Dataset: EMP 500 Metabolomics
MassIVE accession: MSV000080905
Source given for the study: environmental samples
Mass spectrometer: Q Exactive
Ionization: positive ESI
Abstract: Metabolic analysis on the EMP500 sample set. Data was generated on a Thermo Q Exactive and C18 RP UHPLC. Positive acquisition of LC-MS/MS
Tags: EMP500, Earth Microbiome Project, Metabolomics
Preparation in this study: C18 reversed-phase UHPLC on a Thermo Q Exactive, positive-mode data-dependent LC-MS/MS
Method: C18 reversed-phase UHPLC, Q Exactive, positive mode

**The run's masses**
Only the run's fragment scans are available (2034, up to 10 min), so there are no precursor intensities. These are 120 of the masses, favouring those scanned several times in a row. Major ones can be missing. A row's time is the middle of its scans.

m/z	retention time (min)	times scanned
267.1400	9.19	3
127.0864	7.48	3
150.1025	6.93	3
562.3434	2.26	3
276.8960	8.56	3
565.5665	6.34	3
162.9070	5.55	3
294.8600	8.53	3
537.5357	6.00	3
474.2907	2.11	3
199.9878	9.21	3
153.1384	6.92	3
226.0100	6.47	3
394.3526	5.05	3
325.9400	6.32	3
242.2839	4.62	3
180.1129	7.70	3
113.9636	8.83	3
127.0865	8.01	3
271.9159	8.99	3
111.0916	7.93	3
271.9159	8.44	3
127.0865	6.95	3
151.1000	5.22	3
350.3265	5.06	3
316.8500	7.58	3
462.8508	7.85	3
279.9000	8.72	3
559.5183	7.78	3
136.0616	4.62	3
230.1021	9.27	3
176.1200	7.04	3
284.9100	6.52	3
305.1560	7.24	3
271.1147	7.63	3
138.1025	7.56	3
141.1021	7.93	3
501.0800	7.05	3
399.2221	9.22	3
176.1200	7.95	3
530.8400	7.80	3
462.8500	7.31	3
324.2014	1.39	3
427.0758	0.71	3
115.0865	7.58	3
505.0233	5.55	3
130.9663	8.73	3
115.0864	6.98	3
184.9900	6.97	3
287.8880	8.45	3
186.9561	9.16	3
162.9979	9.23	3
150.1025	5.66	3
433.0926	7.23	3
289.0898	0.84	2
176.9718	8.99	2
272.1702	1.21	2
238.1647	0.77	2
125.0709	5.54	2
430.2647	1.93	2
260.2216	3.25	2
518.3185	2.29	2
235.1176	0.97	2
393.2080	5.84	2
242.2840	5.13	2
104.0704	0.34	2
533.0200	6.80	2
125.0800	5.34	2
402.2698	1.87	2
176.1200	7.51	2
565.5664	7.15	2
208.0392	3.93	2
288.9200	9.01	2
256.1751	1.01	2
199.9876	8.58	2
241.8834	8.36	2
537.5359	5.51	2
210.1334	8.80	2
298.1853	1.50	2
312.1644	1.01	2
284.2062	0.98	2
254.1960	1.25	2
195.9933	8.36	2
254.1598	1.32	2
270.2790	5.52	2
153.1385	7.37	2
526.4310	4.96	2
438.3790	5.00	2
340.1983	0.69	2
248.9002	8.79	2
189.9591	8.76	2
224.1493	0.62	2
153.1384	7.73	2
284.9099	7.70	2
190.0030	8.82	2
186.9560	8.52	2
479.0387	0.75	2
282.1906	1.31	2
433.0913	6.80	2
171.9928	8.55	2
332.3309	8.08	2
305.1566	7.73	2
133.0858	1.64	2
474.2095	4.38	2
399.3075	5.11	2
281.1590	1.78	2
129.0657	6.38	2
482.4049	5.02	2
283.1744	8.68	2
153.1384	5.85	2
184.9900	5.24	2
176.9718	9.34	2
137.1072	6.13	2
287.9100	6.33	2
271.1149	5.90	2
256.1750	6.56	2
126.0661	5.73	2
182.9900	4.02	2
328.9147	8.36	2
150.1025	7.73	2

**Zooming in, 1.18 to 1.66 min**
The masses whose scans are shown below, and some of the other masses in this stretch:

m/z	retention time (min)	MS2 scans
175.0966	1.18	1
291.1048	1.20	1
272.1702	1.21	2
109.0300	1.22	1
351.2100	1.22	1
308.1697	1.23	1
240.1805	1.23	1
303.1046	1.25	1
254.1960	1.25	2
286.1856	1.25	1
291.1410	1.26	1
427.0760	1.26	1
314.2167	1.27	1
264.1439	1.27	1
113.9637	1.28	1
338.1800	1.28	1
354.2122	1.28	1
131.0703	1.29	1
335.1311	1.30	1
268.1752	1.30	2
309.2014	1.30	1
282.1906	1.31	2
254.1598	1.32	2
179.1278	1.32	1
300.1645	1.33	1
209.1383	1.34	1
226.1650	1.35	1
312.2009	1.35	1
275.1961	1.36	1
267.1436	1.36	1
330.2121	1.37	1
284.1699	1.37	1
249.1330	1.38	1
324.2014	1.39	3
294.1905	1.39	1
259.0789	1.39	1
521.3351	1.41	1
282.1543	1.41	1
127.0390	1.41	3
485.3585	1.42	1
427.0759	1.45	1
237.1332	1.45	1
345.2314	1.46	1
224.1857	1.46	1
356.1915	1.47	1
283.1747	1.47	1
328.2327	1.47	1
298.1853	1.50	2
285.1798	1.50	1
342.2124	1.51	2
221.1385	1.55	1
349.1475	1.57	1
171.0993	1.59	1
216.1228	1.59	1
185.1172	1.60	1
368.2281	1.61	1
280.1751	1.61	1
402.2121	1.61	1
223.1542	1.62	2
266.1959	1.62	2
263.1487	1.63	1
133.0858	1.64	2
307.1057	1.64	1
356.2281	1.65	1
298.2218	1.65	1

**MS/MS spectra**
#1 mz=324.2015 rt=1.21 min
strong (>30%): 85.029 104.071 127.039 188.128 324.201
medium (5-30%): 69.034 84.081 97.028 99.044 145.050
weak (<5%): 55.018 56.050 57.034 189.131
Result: Composition C14H30NO7+; not identified further.
Peak formulas, by exact mass:
  55.018: C3H3O+
  57.034: C3H5O+
  69.034: C4H5O+
  85.029: C4H5O2+
  97.028: C5H5O2+
  99.044: C5H7O2+
  127.039: C6H7O3+
  145.050: C6H9O4+
  188.128: C9H18NO3+
  324.201: precursor

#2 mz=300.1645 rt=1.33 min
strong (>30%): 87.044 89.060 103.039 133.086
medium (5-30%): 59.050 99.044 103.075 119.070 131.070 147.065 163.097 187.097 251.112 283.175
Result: Ion C11H26NO8+, likely [M+NH4]+ of C11H22O8; structure open.
Peak formulas, by exact mass:
  59.050: C3H7O+
  87.044: C4H7O2+
  89.060: C4H9O2+
  99.044: C5H7O2+
  103.039: C4H7O3+
  103.075: C5H11O2+
  119.070: C5H11O3+
  131.070: C6H11O3+
  147.065: C6H11O4+
  163.097: C7H15O4+
  187.097: C9H15O4+
  251.112: C10H19O7+

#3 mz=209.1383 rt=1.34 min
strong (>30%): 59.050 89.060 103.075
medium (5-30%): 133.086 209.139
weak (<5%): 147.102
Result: Composition C9H21O5+; not identified further. Likely class: Organooxygen compounds.
Peak formulas, by exact mass:
  59.050: C3H7O+
  89.060: C4H9O2+
  103.075: C5H11O2+
  147.102: C7H15O3+ loss of C2H6O2
  209.139: precursor

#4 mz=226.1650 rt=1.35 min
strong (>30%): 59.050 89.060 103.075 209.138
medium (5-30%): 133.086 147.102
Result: Ion C9H24NO5+, likely [M+NH4]+ of C9H20O5; structure open. Likely class: Organooxygen compounds.
Chance of each structure for C9H20O5 [M+NH4]+:
  0.45 COCCOCCOCCOCCO
  0.05 3-[2-[2-(2-hydroxyethoxy)ethoxy]ethoxy]propan-1-ol, OCCCOCCOCCOCCO (in silico)
  0.03 1-[2-[2-(2-hydroxyethoxy)ethoxy]ethoxy]propan-2-ol, CC(O)COCCOCCOCCO (in silico)
  0.47 something else
Peak formulas, by exact mass:
  59.050: C3H7O+
  89.060: C4H9O2+
  103.075: C5H11O2+
  147.102: C7H15O3+
  209.138: C9H21O5+ loss of NH3

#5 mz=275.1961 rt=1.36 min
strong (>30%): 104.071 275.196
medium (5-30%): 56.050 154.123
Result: Composition C13H27N2O4+; not identified further.
Chance of each structure for C13H26N2O4 [M+H]+:
  0.14 NCC1(CC(=O)NC(CO)(CO)CO)CCCCC1
  0.86 something else
Peak formulas, by exact mass:
  56.050: C3H6N+
  104.071: C4H10NO2+
  154.123: C9H16NO+
  275.196: precursor

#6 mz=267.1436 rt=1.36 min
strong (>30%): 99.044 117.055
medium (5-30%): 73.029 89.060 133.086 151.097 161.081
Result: Composition C11H23O7+; not identified further.
Peak formulas, by exact mass:
  73.029: C3H5O2+
  89.060: C4H9O2+
  99.044: C5H7O2+
  117.055: C5H9O3+
  151.097: C6H15O4+
  161.081: C7H13O4+

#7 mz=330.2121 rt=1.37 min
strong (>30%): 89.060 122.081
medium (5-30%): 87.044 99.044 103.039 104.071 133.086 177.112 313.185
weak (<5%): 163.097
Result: Ion formula probably C13H32NO8+. A better scan would help confirm this.
Peak formulas, by exact mass:
  87.044: C4H7O2+
  89.060: C4H9O2+
  99.044: C5H7O2+
  103.039: C4H7O3+
  163.097: C7H15O4+
  177.112: C8H17O4+
  313.185: C13H29O8+ loss of NH3

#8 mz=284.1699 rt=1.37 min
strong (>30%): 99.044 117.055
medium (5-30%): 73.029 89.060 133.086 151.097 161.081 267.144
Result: Ion C11H26NO7+, likely [M+NH4]+ of C11H22O7; structure open.
Chance of each structure for C11H22O7 [M+NH4]+:
  0.10 O=C(O)CCOCCOCCOCCOCCO (in silico)
  0.05 O=C(CCOCCOCCOCCO)OCCO (in silico)
  0.85 something else
Peak formulas, by exact mass:
  73.029: C3H5O2+
  89.060: C4H9O2+
  99.044: C5H7O2+
  117.055: C5H9O3+
  151.097: C6H15O4+
  267.144: C11H23O7+ loss of NH3

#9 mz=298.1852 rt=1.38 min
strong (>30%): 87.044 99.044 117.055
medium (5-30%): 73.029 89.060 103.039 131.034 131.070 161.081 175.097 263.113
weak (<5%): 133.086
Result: Ion C12H28NO7+, likely [M+NH4]+ of C12H24O7; structure open.
Peak formulas, by exact mass:
  73.029: C3H5O2+
  87.044: C4H7O2+
  89.060: C4H9O2+
  99.044: C5H7O2+
  103.039: C4H7O3+
  117.055: C5H9O3+
  131.034: C5H7O4+
  131.070: C6H11O3+
  161.081: C7H13O4+

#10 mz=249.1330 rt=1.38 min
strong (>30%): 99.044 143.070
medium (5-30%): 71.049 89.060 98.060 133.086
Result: Composition C11H21O6+; not identified further.
Peak formulas, by exact mass:
  71.049: C4H7O+
  89.060: C4H9O2+
  99.044: C5H7O2+
  143.070: C7H11O3+

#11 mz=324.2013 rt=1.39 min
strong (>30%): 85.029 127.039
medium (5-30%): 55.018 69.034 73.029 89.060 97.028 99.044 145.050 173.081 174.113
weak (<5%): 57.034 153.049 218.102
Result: Ion C14H30NO7+, likely [M+NH4]+ of C14H26O7; structure open.
Peak formulas, by exact mass:
  55.018: C3H3O+
  57.034: C3H5O+
  69.034: C4H5O+
  73.029: C3H5O2+
  85.029: C4H5O2+
  89.060: C4H9O2+
  97.028: C5H5O2+
  99.044: C5H7O2+
  127.039: C6H7O3+
  145.050: C6H9O4+
  173.081: C8H13O4+
  174.113: C8H16NO3+

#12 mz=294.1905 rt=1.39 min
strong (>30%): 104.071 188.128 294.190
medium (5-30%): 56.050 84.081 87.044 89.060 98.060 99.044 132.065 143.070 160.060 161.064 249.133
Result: Ion C13H28NO6+, likely [M+H]+ of C13H27NO6; structure open. A better scan would help confirm this.
Peak formulas, by exact mass:
  56.050: C3H6N+
  84.081: C5H10N+
  87.044: C4H7O2+
  89.060: C4H9O2+
  98.060: C5H8NO+
  99.044: C5H7O2+
  104.071: C4H10NO2+
  132.065: C5H10NO3+
  143.070: C7H11O3+
  160.060: C6H10NO4+
  188.128: C9H18NO3+
  249.133: C11H21O6+ loss of C2H7N
  294.190: precursor

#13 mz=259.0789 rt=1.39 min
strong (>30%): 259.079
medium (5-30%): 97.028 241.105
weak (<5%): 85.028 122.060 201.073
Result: Ion C9H16NaO7+, likely [M+Na]+ of C9H16O7; structure open. Another ion of the same compound would help confirm this.
Peak formulas, by exact mass:
  85.028: C4H5O2+
  97.028: C5H5O2+
  201.073: C7H14NaO5+ loss of C2H2O2
  259.079: precursor

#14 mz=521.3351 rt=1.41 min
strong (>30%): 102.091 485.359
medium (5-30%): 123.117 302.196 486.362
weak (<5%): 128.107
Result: Ion formula probably C22H50NO12+. What was isolated is the M+1 isotope of that ion.

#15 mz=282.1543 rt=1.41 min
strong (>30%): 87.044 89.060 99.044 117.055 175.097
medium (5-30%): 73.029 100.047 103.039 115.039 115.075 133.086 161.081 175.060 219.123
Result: Ion C11H24NO7+, likely [M+NH4]+ of C11H20O7; structure open.
Chance of each structure for C11H20O7 [M+NH4]+:
  0.16 C=C(OCCOCCOCCOCCO)C(=O)O
  0.03 OCCOCCOCCOCCOC1OC2OC12
  0.03 CC(=O)C(=O)OCCOCCOCCOCCO (in silico)
  0.78 something else
Peak formulas, by exact mass:
  73.029: C3H5O2+
  87.044: C4H7O2+
  89.060: C4H9O2+
  99.044: C5H7O2+
  103.039: C4H7O3+
  115.039: C5H7O3+
  115.075: C6H11O2+
  117.055: C5H9O3+
  161.081: C7H13O4+
  175.097: C8H15O4+
  219.123: C10H19O5+ loss of CH5NO2

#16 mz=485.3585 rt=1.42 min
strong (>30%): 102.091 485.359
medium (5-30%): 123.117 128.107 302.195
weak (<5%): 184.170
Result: [M+H]+ of C26H48N2O6, probably CC1(C)CC(OC(=O)CCC(=O)OC2CC(C)(C)N(CCO)C(C)(C)C2)CC(C)(C)N1CCO. Likely class: Piperidines.
Chance of each structure for C26H48N2O6 [M+H]+:
  0.72 CC1(C)CC(OC(=O)CCC(=O)OC2CC(C)(C)N(CCO)C(C)(C)C2)CC(C)(C)N1CCO
  0.04 CCON1C(C)(C)CC(OC(=O)CCC(=O)OC2CC(C)(C)N(OCC)C(C)(C)C2)CC1(C)C
  0.24 something else
Peak formulas, by exact mass:
  102.091: C5H12NO+
  123.117: C9H15+
  128.107: C7H14NO+
  184.170: C11H22NO+ from *C1CC(C)(C)N(CCO)C(C)(C)C1
  302.195: C15H28NO5+ from *OC(=O)CCC(=O)OC1CC(C)(C)N(CCO)C(C)(C)C1
  485.359: precursor

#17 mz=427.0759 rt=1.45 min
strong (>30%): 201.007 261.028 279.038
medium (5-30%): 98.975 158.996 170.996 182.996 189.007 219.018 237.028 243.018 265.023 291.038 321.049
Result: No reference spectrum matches. Tentative formulas, best first: C11H25O13P2+ 0.18; C12H19N4O11S+ 0.11. Neutral losses: C6H10O5 to 265.023.

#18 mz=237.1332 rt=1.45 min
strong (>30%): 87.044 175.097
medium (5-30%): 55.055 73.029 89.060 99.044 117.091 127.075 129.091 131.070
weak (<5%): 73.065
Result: Ion C10H21O6+, likely [M+H]+ of C10H20O6; structure open.
Chance of each structure for C10H20O6 [M+H]+:
  0.08 OCCOC=COCCOCCOCCO
  0.04 1,4,7,10,13-pentaoxacyclopentadecan-2-ol, OC1COCCOCCOCCOCCO1
  0.88 something else
Peak formulas, by exact mass:
  55.055: C4H7+
  73.029: C3H5O2+
  73.065: C4H9O+
  87.044: C4H7O2+
  89.060: C4H9O2+
  99.044: C5H7O2+
  117.091: C6H13O2+
  127.075: C7H11O2+
  129.091: C7H13O2+
  131.070: C6H11O3+
  175.097: C8H15O4+ loss of C2H6O2

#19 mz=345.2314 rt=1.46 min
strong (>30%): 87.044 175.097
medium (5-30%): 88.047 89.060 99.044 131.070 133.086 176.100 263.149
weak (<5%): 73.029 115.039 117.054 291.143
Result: Tentatively heptaethylene glycol, OCCOCCOCCOCCOCCOCCOCCO (C14H30O8, [M+NH4]+). What was isolated is the M+1 isotope of that ion.

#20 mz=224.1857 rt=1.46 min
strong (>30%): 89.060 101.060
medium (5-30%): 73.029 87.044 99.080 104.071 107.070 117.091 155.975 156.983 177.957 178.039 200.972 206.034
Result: Ion formula probably C10H26NO4+.
Peak formulas, by exact mass:
  73.029: C3H5O2+
  87.044: C4H7O2+
  89.060: C4H9O2+
  99.080: C6H11O+
  101.060: C5H9O2+
  104.071: C4H10NO2+
  107.070: C4H11O3+
  117.091: C6H13O2+

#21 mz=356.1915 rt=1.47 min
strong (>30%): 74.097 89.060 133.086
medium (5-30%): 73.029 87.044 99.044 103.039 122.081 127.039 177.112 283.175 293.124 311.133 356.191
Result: Ion formula probably C14H30NO9+.
Peak formulas, by exact mass:
  73.029: C3H5O2+
  87.044: C4H7O2+
  89.060: C4H9O2+
  99.044: C5H7O2+
  103.039: C4H7O3+
  127.039: C6H7O3+
  177.112: C8H17O4+
  283.175: C12H27O7+ loss of C2H3NO2
  293.124: C12H21O8+
  311.133: C12H23O9+ loss of C2H7N
  356.191: precursor

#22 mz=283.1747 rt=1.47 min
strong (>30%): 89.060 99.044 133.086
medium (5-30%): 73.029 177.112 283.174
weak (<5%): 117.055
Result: [M+H]+ of C12H26O7. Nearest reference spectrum Hexaethylene glycol, OCCOCCOCCOCCOCCOCCO; the fit is partial, so an isomer is as likely.
Peak formulas, by exact mass:
  89.060: C4H9O2+
  177.112: C8H17O4+
  283.174: precursor

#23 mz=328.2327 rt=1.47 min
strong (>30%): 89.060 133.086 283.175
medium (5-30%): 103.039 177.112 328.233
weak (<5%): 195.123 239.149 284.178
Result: Tentatively CCOCCOCCOCCOCCOCCOCCO (C14H30O7, [M+NH4]+). Likely class: Organooxygen compounds.
Chance of each structure for C14H30O7 [M+NH4]+:
  0.63 CCOCCOCCOCCOCCOCCOCCO
  0.37 something else
Peak formulas, by exact mass:
  89.060: C4H9O2+
  103.039: C4H7O3+
  177.112: C8H17O4+
  195.123: C8H19O5+
  239.149: C10H23O6+ loss of C4H11NO
  283.175: C12H27O7+ loss of C2H7N
  328.233: precursor

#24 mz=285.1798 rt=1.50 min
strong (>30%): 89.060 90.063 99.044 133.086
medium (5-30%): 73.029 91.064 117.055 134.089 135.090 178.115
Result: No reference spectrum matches. No formula scored well. Fragments with one fitting formula: 117.055 C5H9O3+, 99.044 C5H7O2+, 89.060 C4H9O2+, 73.029 C3H5O2+. Possible markers: 89.060 (polyethylene glycol unit).

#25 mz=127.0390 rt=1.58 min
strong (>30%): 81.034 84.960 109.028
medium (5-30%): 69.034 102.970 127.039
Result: Composition C6H7O3+; not identified further.
Peak formulas, by exact mass:
  69.034: C4H5O+ loss of C2H2O2
  81.034: C5H5O+ loss of CH2O2
  109.028: C6H5O2+ loss of H2O
  127.039: precursor

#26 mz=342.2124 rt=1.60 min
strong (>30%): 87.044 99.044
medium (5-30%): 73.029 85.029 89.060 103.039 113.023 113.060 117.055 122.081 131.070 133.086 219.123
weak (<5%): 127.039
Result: Ion C14H32NO8+, likely [M+NH4]+ of C14H28O8; structure open.
Chance of each structure for C14H28O8 [M+NH4]+:
  0.19 formylmethyl hexaethylene glycol, O=CCOCCOCCOCCOCCOCCOCCO
  0.04 O=C(O)CCCOCCOCCOCCOCCOCCO (in silico)
  0.04 1,4,7,10,13,16-hexaoxacycloicosane-18,19-diol, OC1COCCOCCOCCOCCOCCOCC1O
  0.73 something else
Peak formulas, by exact mass:
  73.029: C3H5O2+
  85.029: C4H5O2+
  87.044: C4H7O2+
  89.060: C4H9O2+
  99.044: C5H7O2+
  103.039: C4H7O3+
  113.023: C5H5O3+
  113.060: C6H9O2+
  117.055: C5H9O3+
  127.039: C6H7O3+
  131.070: C6H11O3+

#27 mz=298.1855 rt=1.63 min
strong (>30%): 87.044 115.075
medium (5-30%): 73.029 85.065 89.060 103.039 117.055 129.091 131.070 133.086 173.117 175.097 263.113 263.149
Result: Ion C12H28NO7+, likely [M+NH4]+ of C12H24O7; structure open.
Chance of each structure for C12H24O7 [M+NH4]+:
  0.18 O=CCOCCOCCOCCOCCOCCO
  0.06 1,4,7,10,13,16-hexaoxacyclooctadecan-2-ol, OC1COCCOCCOCCOCCOCCO1
  0.76 something else
Peak formulas, by exact mass:
  73.029: C3H5O2+
  85.065: C5H9O+
  87.044: C4H7O2+
  89.060: C4H9O2+
  103.039: C4H7O3+
  115.075: C6H11O2+
  117.055: C5H9O3+
  129.091: C7H13O2+
  131.070: C6H11O3+
  173.117: C9H17O3+
  263.149: C12H23O6+ loss of H2O + NH3

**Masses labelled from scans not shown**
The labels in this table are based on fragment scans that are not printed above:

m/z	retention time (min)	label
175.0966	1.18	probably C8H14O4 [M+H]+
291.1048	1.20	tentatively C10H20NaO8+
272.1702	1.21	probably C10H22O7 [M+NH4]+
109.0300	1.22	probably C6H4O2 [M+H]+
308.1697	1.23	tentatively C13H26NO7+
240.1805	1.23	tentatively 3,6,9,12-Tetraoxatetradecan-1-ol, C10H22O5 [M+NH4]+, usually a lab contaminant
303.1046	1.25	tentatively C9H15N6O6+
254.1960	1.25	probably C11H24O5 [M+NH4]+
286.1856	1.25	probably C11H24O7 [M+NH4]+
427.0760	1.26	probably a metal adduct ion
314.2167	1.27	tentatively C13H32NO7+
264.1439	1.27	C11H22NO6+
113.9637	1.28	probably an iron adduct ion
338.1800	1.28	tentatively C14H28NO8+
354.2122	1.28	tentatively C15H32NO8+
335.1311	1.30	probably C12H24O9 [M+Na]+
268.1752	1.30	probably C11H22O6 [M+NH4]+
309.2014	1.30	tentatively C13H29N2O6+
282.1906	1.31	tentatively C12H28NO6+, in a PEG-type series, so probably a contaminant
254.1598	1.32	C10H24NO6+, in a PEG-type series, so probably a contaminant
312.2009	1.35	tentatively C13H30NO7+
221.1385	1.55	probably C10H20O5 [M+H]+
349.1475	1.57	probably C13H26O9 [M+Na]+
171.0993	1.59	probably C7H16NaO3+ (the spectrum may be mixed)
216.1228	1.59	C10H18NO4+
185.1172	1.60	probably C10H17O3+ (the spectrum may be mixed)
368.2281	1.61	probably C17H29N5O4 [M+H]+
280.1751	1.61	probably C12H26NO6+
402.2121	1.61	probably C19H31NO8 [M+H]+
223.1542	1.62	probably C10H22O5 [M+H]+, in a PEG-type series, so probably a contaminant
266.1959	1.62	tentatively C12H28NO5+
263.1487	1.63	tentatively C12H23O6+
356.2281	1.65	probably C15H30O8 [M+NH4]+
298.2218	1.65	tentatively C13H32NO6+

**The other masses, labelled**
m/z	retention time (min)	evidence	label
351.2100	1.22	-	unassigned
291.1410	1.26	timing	probably [M+Na]+ of the molecule that gives 286.1856 (C11H24O7)
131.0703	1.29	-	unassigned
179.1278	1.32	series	probably an ethoxylated polymer, in a series with steps of C2H4O
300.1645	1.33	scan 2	probably C11H22O8 [M+NH4]+
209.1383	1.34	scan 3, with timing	probably [M+H]+ of the molecule that gives 226.1650 (C9H20O5), in a PEG-type series, so probably a contaminant
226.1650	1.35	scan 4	probably C9H20O5 [M+NH4]+, in a PEG-type series, so probably a contaminant
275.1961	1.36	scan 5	C13H27N2O4+
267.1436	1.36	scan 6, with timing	probably [M+H]+ of the molecule that gives 284.1699 (C11H22O7)
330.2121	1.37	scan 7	tentatively C13H32NO8+
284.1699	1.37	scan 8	probably C11H22O7 [M+NH4]+
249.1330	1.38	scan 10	C11H21O6+
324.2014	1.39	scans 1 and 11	probably C14H26O7 [M+NH4]+
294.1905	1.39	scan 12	probably C13H27NO6 [M+H]+
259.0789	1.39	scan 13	probably C9H16O7 [M+Na]+
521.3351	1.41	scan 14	perhaps an isotope peak of C22H50NO12+
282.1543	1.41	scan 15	probably C11H20O7 [M+NH4]+
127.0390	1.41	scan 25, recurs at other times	C6H7O3+ (perhaps background, or a peak's tail)
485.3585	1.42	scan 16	likely CC1(C)CC(OC(=O)CCC(=O)OC2CC(C)(C)N(CCO)C(C)(C)C2)CC(C)(C)N1CCO, C26H48N2O6 [M+H]+, usually a lab contaminant
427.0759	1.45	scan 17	unassigned
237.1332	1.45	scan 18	probably C10H20O6 [M+H]+, in a PEG-type series, so probably a contaminant
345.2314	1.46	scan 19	perhaps an isotope peak of C14H34NO8+
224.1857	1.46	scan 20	tentatively C10H26NO4+
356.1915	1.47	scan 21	tentatively C14H30NO9+
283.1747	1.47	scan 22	tentatively Hexaethylene glycol or an isomer, C12H26O7 [M+H]+, usually a lab contaminant
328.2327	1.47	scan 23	tentatively CCOCCOCCOCCOCCOCCOCCO, C14H30O7 [M+NH4]+, usually a lab contaminant
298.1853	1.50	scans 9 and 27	probably C12H24O7 [M+NH4]+, in a PEG-type series, so probably a contaminant
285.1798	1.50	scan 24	unassigned
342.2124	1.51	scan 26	probably C14H28O8 [M+NH4]+, in a PEG-type series, so probably a contaminant
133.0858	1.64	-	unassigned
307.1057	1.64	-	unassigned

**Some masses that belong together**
- At 1.25 min, 2 masses probably come from one molecule, C11H24O7: 286.1856 [M+NH4]+ and 291.1410 [M+Na]+.
- At 1.35 min, 2 masses probably come from one molecule, C9H20O5, in a PEG-type series, so probably a contaminant: 226.1650 [M+NH4]+ and 209.1383 [M+H]+.
- At 1.37 min, 2 masses probably come from one molecule, C11H22O7: 284.1699 [M+NH4]+ and 267.1436 [M+H]+.